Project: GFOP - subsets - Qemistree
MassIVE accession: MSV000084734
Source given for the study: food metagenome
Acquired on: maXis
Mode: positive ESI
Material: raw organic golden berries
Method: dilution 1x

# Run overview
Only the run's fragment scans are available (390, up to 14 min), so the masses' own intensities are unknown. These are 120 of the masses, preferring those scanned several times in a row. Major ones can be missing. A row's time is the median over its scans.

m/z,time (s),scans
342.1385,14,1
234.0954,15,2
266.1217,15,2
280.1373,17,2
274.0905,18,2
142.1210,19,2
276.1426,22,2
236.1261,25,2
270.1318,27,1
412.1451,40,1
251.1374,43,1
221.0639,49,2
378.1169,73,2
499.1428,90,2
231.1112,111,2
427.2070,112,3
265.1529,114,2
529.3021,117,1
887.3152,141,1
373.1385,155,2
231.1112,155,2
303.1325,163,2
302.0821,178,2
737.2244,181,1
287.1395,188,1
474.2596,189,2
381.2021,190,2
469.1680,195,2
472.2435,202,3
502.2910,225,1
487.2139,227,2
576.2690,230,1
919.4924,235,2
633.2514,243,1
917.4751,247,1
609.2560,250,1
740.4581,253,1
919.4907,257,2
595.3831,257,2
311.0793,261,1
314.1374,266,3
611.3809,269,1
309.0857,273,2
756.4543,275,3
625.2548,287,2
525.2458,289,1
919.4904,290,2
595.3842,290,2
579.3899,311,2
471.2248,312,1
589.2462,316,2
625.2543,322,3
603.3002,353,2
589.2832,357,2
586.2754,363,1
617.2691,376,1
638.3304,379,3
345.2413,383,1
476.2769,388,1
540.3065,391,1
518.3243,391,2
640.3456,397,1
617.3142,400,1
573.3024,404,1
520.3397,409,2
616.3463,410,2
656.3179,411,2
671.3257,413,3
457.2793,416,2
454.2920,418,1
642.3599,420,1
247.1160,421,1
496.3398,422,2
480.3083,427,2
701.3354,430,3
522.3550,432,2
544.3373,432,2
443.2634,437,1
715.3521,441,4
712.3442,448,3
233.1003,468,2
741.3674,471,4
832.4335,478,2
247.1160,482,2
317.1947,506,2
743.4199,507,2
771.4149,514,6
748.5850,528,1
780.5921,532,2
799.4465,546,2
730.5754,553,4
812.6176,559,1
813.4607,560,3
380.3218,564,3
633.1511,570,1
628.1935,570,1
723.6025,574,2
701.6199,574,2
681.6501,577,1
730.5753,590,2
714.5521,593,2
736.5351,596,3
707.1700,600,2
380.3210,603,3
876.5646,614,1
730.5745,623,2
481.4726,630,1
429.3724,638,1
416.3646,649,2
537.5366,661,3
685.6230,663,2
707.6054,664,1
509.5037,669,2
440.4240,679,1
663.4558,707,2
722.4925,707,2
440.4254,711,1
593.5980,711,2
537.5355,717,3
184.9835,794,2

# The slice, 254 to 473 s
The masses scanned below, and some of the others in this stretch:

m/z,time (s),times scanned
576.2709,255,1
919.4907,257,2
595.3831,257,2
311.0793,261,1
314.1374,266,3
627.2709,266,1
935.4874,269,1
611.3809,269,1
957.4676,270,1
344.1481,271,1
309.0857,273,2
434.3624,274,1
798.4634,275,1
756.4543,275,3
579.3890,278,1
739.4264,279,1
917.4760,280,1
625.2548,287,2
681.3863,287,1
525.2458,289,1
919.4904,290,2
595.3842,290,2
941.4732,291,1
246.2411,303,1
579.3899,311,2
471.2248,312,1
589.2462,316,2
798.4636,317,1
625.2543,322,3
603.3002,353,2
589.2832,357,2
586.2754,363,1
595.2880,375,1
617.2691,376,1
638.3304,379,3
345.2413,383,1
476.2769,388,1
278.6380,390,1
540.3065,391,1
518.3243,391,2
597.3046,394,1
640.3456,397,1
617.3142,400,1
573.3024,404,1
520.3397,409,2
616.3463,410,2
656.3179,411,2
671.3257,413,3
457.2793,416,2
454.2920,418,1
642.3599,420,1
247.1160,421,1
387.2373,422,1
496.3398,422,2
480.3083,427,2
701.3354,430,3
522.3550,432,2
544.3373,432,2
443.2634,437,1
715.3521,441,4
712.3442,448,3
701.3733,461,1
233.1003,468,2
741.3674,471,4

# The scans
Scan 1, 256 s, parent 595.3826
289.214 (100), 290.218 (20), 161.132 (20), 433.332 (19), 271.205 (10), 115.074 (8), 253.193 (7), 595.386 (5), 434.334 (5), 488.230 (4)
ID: C33H55O9+; most likely C33H54O9 as [M+H]+. No structure assigned. Confidence 0.93. Likely class: Steroids and steroid derivatives.
Peak assignments:
- 115.074 C6H11O2+
- 161.132 C12H17+
- 253.193 C19H25+
- 271.205 C19H27O+
- 289.214 C19H29O2+
- 433.332 C27H45O4+
- 595.386 C33H55O9+ (precursor)

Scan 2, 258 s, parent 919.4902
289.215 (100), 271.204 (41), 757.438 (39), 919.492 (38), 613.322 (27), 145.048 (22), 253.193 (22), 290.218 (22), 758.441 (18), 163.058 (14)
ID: The ion is C45H75O19+. Confidence 0.95. Likely class: Steroids and steroid derivatives.
Peak assignments:
- 145.048 C6H9O4+
- 163.058 C6H11O5+
- 253.193 C19H25+
- 271.204 C19H27O+
- 289.215 C19H29O2+
- 613.322 C31H49O12+
- 919.492 C45H75O19+ (precursor)

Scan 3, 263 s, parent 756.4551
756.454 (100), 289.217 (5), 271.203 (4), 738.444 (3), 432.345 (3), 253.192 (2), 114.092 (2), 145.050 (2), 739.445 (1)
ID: Ion formula probably C39H66NO13+. This scan alone may not settle the call. Confidence 0.59.
Peak assignments:
- 114.092 C6H12NO+
- 145.050 C6H9O4+
- 253.192 C19H25+
- 271.203 C19H27O+
- 289.217 C19H29O2+
- 432.345 C27H46NO3+
- 738.444 C39H64NO12+ loss of H2O
- 756.454 C39H66NO13+ (precursor)

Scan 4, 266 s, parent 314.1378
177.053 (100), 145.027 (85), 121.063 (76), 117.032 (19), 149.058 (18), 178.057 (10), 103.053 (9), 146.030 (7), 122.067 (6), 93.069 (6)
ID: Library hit: feruloyltyramine; C18H19NO4; [M+H]+; COc1cc(C=CC(=O)NCCc2ccc(O)cc2)ccc1O. (Benzenoids / Phenols).
Peak assignments:
- 93.069 C7H9+
- 103.053 C8H7+
- 117.032 C8H5O+
- 121.063 C8H9O+
- 145.027 C9H5O2+
- 149.058 C9H9O2+
- 177.053 C10H9O3+ feruloyl acylium

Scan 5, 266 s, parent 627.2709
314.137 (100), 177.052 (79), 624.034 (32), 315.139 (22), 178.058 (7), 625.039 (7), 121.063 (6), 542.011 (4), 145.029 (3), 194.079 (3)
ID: Appears at about the same time as scan 4, and together they fit one molecule, C18H19NO4, as [M+H]+ there and [2M+H]+ here. The ion is then C36H39N2O8+.
Peak assignments:
- 121.063 C8H9O+
- 177.052 C10H9O3+
- 314.137 C18H20NO4+

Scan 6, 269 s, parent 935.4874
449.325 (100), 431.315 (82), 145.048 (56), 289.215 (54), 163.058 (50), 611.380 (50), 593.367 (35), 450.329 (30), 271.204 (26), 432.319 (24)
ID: C45H75O20+; most likely C45H74O20 as [M+H]+. No structure assigned. Confidence 0.77. Likely class: Steroids and steroid derivatives.
Peak assignments:
- 145.048 C6H9O4+
- 163.058 C6H11O5+
- 271.204 C19H27O+
- 289.215 C19H29O2+
- 431.315 C27H43O4+
- 449.325 C27H45O5+
- 593.367 C33H53O9+
- 611.380 C33H55O10+

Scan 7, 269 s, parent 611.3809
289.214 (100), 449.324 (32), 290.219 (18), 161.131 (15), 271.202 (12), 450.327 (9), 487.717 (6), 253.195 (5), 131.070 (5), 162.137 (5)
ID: Ion formula probably C33H55O10+. This scan alone may not settle the call. Confidence 0.71.
Peak assignments:
- 131.070 C6H11O3+
- 161.131 C12H17+
- 253.195 C19H25+
- 271.202 C19H27O+
- 289.214 C19H29O2+
- 449.324 C27H45O5+

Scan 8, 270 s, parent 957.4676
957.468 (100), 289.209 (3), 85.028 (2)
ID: Appears at about the same time as scan 6, and the two masses fit one molecule, C45H74O20, as [M+H]+ there and [M+Na]+ here. That would make the ion C45H74NaO20+.
Peak assignments:
- 85.028 C4H5O2+
- 289.209 C17H30NaO2+
- 957.468 C45H74NaO20+ (precursor)

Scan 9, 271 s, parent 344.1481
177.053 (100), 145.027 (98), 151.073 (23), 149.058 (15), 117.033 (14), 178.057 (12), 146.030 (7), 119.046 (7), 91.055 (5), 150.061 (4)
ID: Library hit: n-feruloyl-3-methoxytyramine; C19H21NO5; [M+H]+; c1c(C=CC(O)=NCCc2ccc(O)c(OC)c2)ccc(O)c1OC. Isomers are not excluded.
Peak assignments:
- 117.033 C8H5O+
- 119.046 C8H7O+
- 145.027 C9H5O2+
- 149.058 C9H9O2+
- 151.073 C9H11O2+
- 177.053 C10H9O3+

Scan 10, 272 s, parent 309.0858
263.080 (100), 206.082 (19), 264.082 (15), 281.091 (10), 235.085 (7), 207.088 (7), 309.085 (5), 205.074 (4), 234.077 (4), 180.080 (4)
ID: Likely Flazin, O=C(O)c1cc2c([nH]c3ccccc32)c(-c2ccc(CO)o2)n1 (C17H12N2O4, [M+H]+). Confidence 0.81. Likely class: Harmala alkaloids.
Peak assignments:
- 205.074 C14H9N2+
- 207.088 C14H11N2+
- 235.085 C15H11N2O+ loss of C2H2O3
- 263.080 C16H11N2O2+ loss of CH2O2
- 281.091 C16H13N2O3+ loss of CO
- 309.085 C17H13N2O4+ (precursor)
Possible structures for C17H12N2O4 [M+H]+ (probability):
- Flazin, O=C(O)c1cc2c([nH]c3ccccc32)c(-c2ccc(CO)o2)n1 (81%)
- other (19%)

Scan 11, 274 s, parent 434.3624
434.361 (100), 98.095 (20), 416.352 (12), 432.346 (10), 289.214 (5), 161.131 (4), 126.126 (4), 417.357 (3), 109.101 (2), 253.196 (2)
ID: C27H48NO3+; most likely C27H47NO3 as [M+H]+. No structure assigned. Confidence 0.95. Likely class: Steroids and steroid derivatives.
Peak assignments:
- 98.095 C6H12N+
- 109.101 C8H13+
- 126.126 C8H16N+
- 161.131 C12H17+
- 289.214 C19H29O2+
- 416.352 C27H46NO2+ loss of H2O
- 434.361 C27H48NO3+ (precursor)
Possible structures for C27H47NO3 [M+H]+ (probability):
- CC1CCC(C(C)C2C(O)CC3C4C(O)CC5CC(O)CCC5(C)C4CCC32C)NC1 (12%)
- CC1CCC(C(C)C2C(O)CC3C4CCC5CC(O)CCC5(C)C4C(O)CC32C)NC1 (5%)
- CC1CCC(C(C)C2C(O)CC3C4CC(O)C5CC(O)CCC5(C)C4CCC32C)NC1 (in silico) (4%)
- other (79%)

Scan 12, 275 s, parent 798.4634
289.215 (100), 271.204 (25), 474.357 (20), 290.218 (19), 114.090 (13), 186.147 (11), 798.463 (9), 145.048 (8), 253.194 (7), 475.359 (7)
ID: C41H68NO14+; most likely C41H67NO14 as [M+H]+. No structure assigned. Confidence 0.77. Likely class: Steroids and steroid derivatives.
Peak assignments:
- 114.090 C6H12NO+
- 145.048 C6H9O4+
- 186.147 C10H20NO2+
- 253.194 C19H25+
- 271.204 C19H27O+
- 289.215 C19H29O2+
- 474.357 C29H48NO4+
- 798.463 C41H68NO14+ (precursor)

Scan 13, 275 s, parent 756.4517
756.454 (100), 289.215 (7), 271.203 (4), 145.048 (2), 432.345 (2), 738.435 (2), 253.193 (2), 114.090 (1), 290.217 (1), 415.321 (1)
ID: C39H66NO13+; most likely C39H65NO13 as [M+H]+. No structure assigned. Confidence 0.96. Likely class: Steroids and steroid derivatives.
Peak assignments:
- 114.090 C6H12NO+
- 145.048 C6H9O4+
- 253.193 C19H25+
- 271.203 C19H27O+
- 289.215 C19H29O2+
- 432.345 C27H46NO3+
- 738.435 C39H64NO12+ loss of H2O
- 756.454 C39H66NO13+ (precursor)

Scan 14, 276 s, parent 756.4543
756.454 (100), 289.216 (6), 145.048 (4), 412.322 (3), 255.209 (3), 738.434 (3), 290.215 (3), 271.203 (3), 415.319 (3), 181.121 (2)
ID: C39H66NO13+; most likely C39H65NO13 as [M+H]+. No structure assigned. This scan alone may not settle the call. Confidence 0.91.
Peak assignments:
- 145.048 C6H9O4+
- 181.121 C11H17O2+
- 255.209 C19H27+
- 271.203 C19H27O+
- 289.216 C19H29O2+
- 412.322 C27H42NO2+
- 415.319 C27H43O3+
- 738.434 C39H64NO12+ loss of H2O
- 756.454 C39H66NO13+ (precursor)

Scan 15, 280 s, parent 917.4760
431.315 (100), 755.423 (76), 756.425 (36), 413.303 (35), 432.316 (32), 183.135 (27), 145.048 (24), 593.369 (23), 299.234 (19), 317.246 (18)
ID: [M+H]+ of C45H72O19; a weak lead is CC1CCC2(OC1)OC1CC3C4CCC5CC(OC6OC(CO)C(OC7OC(CO)C(OC8OC(CO)C(O)C(O)C8O)C(O)C7O)C(O)C6O)CCC5(C)C4CC(=O)C3(C)C1C2C or something close to it. Confidence 0.51. Likely class: Steroids and steroid derivatives.
Peak assignments:
- 145.048 C6H9O4+
- 183.135 C11H19O2+
- 299.234 C21H31O+
- 317.246 C21H33O2+
- 413.303 C27H41O3+
- 431.315 C27H43O4+
- 593.369 C33H53O9+

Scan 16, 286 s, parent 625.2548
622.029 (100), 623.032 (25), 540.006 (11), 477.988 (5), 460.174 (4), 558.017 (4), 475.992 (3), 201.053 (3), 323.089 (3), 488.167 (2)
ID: Ion formula probably C36H37N2O8+. Some main peaks are unassigned, so the spectrum may be mixed.

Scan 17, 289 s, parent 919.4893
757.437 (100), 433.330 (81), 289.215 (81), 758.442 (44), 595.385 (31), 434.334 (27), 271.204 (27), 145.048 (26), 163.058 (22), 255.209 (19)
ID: The ion is C45H75O19+. Confidence 0.95. Likely class: Steroids and steroid derivatives.
Peak assignments:
- 145.048 C6H9O4+
- 163.058 C6H11O5+
- 255.209 C19H27+
- 271.204 C19H27O+
- 289.215 C19H29O2+
- 433.330 C27H45O4+
- 595.385 C33H55O9+
- 757.437 C39H65O14+

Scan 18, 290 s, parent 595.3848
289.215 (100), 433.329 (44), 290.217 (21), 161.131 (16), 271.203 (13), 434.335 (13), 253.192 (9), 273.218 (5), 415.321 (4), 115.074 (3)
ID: C33H55O9+; most likely C33H54O9 as [M+H]+. No structure assigned. Confidence 0.93. Likely class: Steroids and steroid derivatives.
Peak assignments:
- 161.131 C12H17+
- 253.192 C19H25+
- 271.203 C19H27O+
- 273.218 C19H29O+
- 289.215 C19H29O2+
- 433.329 C27H45O4+

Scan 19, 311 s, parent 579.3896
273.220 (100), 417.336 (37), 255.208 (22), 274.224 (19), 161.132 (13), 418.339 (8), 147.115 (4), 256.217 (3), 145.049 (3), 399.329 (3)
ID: Likely Timosaponin a1, CC1CCC2(OC1)OC1CC3C4CCC5CC(OC6OC(CO)C(O)C(O)C6O)CCC5(C)C4CCC3(C)C1C2C or a close isomer (C33H54O8, [M+H]+). Confidence 0.72.
Peak assignments:
- 147.115 C11H15+
- 161.132 C12H17+
- 255.208 C19H27+
- 273.220 C19H29O+
- 417.336 C27H45O3+
Possible structures (probability):
- Timosaponin a1, CC1CCC2(OC1)OC1CC3C4CCC5CC(OC6OC(CO)C(O)C(O)C6O)CCC5(C)C4CCC3(C)C1C2C as [M+H]+ (10%)
- Asparagoside B, CC(CCC1(O)OC2CC3C4CCC5CC(O)CCC5(C)C4CCC3(C)C2C1C)COC1OC(CO)C(O)C(O)C1O as [M+H-H2O]+ (7%)
- other (83%)

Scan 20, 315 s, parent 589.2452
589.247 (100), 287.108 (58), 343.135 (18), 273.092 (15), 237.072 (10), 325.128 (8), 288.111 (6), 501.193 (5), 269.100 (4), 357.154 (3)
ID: Ranked ion formulas (unconfirmed): C28H37N4O10+ 0.20. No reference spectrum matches.

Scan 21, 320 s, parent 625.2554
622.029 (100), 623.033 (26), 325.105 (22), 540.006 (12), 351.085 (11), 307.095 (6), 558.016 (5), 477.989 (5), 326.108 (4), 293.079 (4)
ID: The ion is C36H37N2O8+. Some main peaks are unassigned, so the spectrum may be mixed.

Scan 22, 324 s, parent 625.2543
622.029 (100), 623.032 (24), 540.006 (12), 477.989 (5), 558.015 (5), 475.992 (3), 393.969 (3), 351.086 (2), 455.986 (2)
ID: Ion formula probably C36H37N2O8+. Some main peaks are unassigned, so the spectrum may be mixed.

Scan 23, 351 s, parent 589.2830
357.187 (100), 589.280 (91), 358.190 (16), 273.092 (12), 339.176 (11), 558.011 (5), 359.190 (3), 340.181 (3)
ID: Ion formula probably C30H47NaO8P+. Another ion of the same compound would help confirm this.

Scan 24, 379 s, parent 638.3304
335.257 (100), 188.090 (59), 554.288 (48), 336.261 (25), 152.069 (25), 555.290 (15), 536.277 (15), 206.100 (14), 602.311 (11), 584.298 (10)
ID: [M+H]+ of C29H52NO12P; a weak lead is Hexosyl LPE 18:3, CCC=CCC=CCC=CCCCCCCCC(=O)OC(CO)COP(=O)(O)OCCNC1OC(CO)C(O)C(O)C1O or something close to it. Confidence 0.57. Likely class: Glycerophospholipids.
Peak assignments:
- 152.069 C8H10NO2+
- 188.090 C8H14NO4+
- 206.100 C8H16NO5+
- 335.257 C21H35O3+
Possible structures for C29H52NO12P [M+H]+ (probability):
- Hexosyl LPE 18:3, CCC=CCC=CCC=CCCCCCCCC(=O)OC(CO)COP(=O)(O)OCCNC1OC(CO)C(O)C(O)C1O (19%)
- CCC=CCC=CCC=CCCCCCCCC(=O)OCC(O)COP(=O)(O)OCCNCC1(O)OCC(O)C(O)C1O (in silico) (7%)
- CCC=CCC=CCC=CCCCCCCCC(=O)OC(CO)COP(=O)(O)OCCNCC1(O)OCC(O)C(O)C1O (in silico) (4%)
- other (70%)

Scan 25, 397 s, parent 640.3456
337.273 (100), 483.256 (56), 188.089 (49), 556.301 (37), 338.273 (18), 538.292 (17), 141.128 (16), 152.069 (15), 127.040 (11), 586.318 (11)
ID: C29H55NO12P+; most likely C29H54NO12P as [M+H]+. No structure assigned. Confidence 0.94. Likely class: Glycerophospholipids.
Peak assignments:
- 141.128 C9H17O+
- 152.069 C8H10NO2+
- 188.089 C8H14NO4+
- 337.273 C21H37O3+
Possible structures for C29H54NO12P [M+H]+ (probability):
- CCCCCC=CCC=CCCCCCCCC(=O)OCC(O)COP(=O)(O)OCCNCC1(O)OCC(O)C(O)C1O (44%)
- CCCCCC=CCC=CCCCCCCCC(=O)OC(CO)COP(=O)(O)OCCNCC1(O)OCC(O)C(O)C1O (27%)
- Hexosyl LPE 18:2, CCCCCC=CCC=CCCCCCCCC(=O)OC(CO)COP(=O)(O)OCCNC1OC(CO)C(O)C(O)C1O (6%)
- other (23%)

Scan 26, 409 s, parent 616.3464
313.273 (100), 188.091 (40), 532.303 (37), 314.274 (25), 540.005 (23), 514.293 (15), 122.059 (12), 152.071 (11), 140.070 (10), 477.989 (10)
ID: C27H55NO12P+; most likely C27H54NO12P as [M+H]+. No structure assigned. Confidence 0.92. Likely class: Glycerophospholipids.
Peak assignments:
- 122.059 C7H8NO+
- 140.070 C7H10NO2+
- 188.091 C8H14NO4+
- 313.273 C19H37O3+
Possible structures for C27H54NO12P [M+H]+ (probability):
- CCCCCCCCCCCCCCCC(=O)OCC(O)COP(=O)(O)OCCNCC1(O)OCC(O)C(O)C1O (41%)
- CCCCCCCCCCCCCCCC(=O)OC(CO)COP(=O)(O)OCCNCC1(O)OCC(O)C(O)C1O (13%)
- other (46%)

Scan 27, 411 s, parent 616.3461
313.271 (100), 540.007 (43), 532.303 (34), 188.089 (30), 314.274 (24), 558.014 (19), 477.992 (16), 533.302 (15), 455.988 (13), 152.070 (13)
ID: C27H55NO12P+; most likely C27H54NO12P as [M+H]+. No structure assigned. Confidence 0.89. Likely class: Glycerophospholipids.
Peak assignments:
- 152.070 C8H10NO2+
- 188.089 C8H14NO4+
- 313.271 C19H37O3+
- 533.302 C23H50O11P+ loss of C4H5NO
Possible structures for C27H54NO12P [M+H]+ (probability):
- CCCCCCCCCCCCCCCC(=O)OCC(O)COP(=O)(O)OCCNCC1(O)OCC(O)C(O)C1O (41%)
- CCCCCCCCCCCCCCCC(=O)OC(CO)COP(=O)(O)OCCNCC1(O)OCC(O)C(O)C1O (13%)
- other (46%)

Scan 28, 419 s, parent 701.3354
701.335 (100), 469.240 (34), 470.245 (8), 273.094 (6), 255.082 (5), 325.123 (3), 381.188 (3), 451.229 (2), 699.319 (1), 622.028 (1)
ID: Ranked ion formulas (unconfirmed): C34H53O15+ 0.25. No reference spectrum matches.

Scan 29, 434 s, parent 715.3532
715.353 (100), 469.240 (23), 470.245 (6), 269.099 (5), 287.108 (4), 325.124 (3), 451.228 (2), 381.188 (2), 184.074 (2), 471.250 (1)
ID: No confident formula. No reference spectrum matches.

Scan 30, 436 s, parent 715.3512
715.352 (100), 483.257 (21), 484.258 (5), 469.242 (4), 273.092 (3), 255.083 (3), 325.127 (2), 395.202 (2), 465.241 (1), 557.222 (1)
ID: Ranked ion formulas (unconfirmed): C35H55O15+ 0.30. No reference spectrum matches.

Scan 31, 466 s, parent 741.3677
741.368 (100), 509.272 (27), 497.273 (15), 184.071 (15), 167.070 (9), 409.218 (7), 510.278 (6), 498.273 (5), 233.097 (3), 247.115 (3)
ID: Ranked ion formulas (unconfirmed): C37H57O15+ 0.27. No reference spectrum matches.

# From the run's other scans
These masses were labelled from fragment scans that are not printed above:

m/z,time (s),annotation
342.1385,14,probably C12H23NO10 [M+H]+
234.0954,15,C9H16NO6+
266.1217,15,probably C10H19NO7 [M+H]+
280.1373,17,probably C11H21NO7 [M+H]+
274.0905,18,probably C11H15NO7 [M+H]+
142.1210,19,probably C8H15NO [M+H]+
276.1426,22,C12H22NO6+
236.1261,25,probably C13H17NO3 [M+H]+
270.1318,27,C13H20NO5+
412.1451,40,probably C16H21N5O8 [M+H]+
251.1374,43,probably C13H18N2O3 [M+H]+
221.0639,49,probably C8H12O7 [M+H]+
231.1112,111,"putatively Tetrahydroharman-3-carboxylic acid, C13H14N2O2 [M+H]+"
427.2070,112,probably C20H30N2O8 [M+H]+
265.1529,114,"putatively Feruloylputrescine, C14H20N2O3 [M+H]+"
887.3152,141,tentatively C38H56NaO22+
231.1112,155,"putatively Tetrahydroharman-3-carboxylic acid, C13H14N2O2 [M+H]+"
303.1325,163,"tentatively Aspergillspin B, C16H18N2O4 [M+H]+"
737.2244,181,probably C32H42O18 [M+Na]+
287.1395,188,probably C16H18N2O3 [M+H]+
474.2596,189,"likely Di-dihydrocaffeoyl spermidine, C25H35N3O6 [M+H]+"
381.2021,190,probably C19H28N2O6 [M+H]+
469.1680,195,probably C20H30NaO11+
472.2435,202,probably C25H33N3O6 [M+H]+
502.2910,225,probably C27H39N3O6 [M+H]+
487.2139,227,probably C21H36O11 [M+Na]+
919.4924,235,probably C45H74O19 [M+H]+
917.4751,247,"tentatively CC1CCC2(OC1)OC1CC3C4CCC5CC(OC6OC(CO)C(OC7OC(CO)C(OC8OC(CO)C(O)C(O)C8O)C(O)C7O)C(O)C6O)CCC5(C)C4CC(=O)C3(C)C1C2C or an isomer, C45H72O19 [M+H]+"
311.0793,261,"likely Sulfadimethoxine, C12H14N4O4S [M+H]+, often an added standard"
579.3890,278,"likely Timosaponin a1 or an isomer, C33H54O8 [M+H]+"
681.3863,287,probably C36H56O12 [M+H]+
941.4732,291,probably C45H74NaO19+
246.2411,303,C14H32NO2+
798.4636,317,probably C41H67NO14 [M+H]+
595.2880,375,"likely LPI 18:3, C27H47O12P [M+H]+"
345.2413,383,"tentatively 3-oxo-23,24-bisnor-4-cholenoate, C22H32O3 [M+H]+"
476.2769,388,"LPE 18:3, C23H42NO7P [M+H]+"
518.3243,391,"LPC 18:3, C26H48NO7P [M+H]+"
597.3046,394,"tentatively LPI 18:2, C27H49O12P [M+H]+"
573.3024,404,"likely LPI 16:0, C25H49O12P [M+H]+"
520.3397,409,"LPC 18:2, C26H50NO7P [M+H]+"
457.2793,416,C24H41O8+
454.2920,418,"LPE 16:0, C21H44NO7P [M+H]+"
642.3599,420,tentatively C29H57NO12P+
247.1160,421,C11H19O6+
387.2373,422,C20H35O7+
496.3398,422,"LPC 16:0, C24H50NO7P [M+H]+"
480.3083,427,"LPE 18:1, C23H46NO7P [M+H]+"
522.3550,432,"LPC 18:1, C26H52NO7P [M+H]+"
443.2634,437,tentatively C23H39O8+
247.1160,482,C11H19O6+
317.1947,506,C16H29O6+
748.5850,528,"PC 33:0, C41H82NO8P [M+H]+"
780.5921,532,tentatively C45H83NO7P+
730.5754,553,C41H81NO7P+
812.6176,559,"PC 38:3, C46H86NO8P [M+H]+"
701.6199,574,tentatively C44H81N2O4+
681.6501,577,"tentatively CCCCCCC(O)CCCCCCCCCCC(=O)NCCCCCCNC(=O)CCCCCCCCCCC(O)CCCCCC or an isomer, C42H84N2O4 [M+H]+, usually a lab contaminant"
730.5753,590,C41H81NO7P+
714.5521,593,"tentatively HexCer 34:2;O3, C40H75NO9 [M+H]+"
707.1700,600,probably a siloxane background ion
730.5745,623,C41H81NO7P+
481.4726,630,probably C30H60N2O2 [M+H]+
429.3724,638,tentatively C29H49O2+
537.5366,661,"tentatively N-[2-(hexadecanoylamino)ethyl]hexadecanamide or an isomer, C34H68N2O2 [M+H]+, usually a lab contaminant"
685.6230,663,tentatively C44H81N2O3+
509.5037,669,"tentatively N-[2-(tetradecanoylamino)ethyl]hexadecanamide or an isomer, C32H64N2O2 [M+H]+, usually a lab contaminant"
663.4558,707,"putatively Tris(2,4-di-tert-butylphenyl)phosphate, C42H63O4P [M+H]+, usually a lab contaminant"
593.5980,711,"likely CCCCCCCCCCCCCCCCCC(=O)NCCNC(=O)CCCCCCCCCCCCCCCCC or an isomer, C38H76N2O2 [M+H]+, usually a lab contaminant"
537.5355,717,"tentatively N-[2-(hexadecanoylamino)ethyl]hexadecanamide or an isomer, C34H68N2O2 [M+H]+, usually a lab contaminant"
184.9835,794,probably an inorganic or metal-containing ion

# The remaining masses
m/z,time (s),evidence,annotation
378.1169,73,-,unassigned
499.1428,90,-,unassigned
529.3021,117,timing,probably [2M+H]+ of the molecule that gives 265.1529 (putatively Feruloylputrescine)
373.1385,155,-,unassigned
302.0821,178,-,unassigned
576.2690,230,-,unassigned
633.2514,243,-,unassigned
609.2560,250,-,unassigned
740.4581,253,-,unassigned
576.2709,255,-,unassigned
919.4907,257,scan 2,C45H75O19+
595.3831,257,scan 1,probably C33H54O9 [M+H]+
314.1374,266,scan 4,"putatively feruloyltyramine, C18H19NO4 [M+H]+"
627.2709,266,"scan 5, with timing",probably [2M+H]+ of the molecule that gives 314.1374 (putatively feruloyltyramine)
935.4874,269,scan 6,probably C45H74O20 [M+H]+
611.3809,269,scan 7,tentatively C33H55O10+
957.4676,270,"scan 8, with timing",probably [M+Na]+ of the molecule that gives 935.4874 (C45H74O20)
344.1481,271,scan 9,"putatively n-feruloyl-3-methoxytyramine, C19H21NO5 [M+H]+"
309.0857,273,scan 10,"likely Flazin, C17H12N2O4 [M+H]+"
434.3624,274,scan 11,probably C27H47NO3 [M+H]+
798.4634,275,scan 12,probably C41H67NO14 [M+H]+
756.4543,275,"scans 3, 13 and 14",probably C39H65NO13 [M+H]+
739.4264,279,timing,probably [M+H-NH3]+ of the molecule that gives 756.4543 (C39H65NO13)
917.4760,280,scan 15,"tentatively CC1CCC2(OC1)OC1CC3C4CCC5CC(OC6OC(CO)C(OC7OC(CO)C(OC8OC(CO)C(O)C(O)C8O)C(O)C7O)C(O)C6O)CCC5(C)C4CC(=O)C3(C)C1C2C or an isomer, C45H72O19 [M+H]+"
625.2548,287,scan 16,tentatively C36H37N2O8+ (the spectrum may be mixed)
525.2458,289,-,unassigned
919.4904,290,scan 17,C45H75O19+
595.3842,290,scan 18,probably C33H54O9 [M+H]+
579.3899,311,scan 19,"likely Timosaponin a1 or an isomer, C33H54O8 [M+H]+"
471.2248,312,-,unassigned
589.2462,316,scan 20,unassigned
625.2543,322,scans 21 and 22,probably C36H37N2O8+ (the spectrum may be mixed)
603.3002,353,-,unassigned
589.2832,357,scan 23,tentatively C30H47NaO8P+
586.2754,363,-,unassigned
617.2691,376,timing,probably [M+Na]+ of the molecule that gives 595.2880 (likely LPI 18:3)
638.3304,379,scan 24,"tentatively Hexosyl LPE 18:3 or an isomer, C29H52NO12P [M+H]+"
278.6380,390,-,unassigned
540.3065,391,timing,probably [M+Na]+ of the molecule that gives 518.3243 (LPC 18:3)
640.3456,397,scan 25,probably C29H54NO12P [M+H]+
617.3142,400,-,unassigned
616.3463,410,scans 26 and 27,probably C27H54NO12P [M+H]+
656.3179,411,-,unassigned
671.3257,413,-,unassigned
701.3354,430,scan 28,unassigned
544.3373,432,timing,probably [M+Na]+ of the molecule that gives 522.3550 (LPC 18:1)
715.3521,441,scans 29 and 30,unassigned
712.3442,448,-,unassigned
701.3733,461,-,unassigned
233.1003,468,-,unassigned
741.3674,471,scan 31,unassigned
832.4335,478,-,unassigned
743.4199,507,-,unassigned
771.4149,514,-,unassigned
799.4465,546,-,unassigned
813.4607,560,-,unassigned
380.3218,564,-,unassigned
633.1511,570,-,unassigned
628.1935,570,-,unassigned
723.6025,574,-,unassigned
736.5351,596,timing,probably [M+Na]+ of the molecule that gives 714.5521 (tentatively HexCer 34:2;O3)
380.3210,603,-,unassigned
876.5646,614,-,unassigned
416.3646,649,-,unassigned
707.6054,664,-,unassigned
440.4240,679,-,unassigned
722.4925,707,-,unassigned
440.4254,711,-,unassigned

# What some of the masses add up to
- At 114 s, 2 masses probably come from one molecule, putatively Feruloylputrescine (C14H20N2O3): 265.1529 [M+H]+ and 529.3021 [2M+H]+.
- At 266 s, 2 masses probably come from one molecule, putatively feruloyltyramine (C18H19NO4): 314.1374 [M+H]+ and 627.2709 [2M+H]+.
- At 269 s, 2 masses probably come from one molecule, C45H74O20: 935.4874 [M+H]+ and 957.4676 [M+Na]+.
- At 275 s, 2 masses probably come from one molecule, C39H65NO13: 756.4543 [M+H]+ and 739.4264 [M+H-NH3]+.
- At 375 s, 2 masses probably come from one molecule, likely LPI 18:3 (C27H47O12P): 595.2880 [M+H]+ and 617.2691 [M+Na]+.
- At 391 s, 2 masses probably come from one molecule, LPC 18:3 (C26H48NO7P): 518.3243 [M+H]+ and 540.3065 [M+Na]+.
- At 432 s, 2 masses probably come from one molecule, LPC 18:1 (C26H52NO7P): 522.3550 [M+H]+ and 544.3373 [M+Na]+.
- At 593 s, 2 masses probably come from one molecule, tentatively HexCer 34:2;O3 (C40H75NO9): 714.5521 [M+H]+ and 736.5351 [M+Na]+.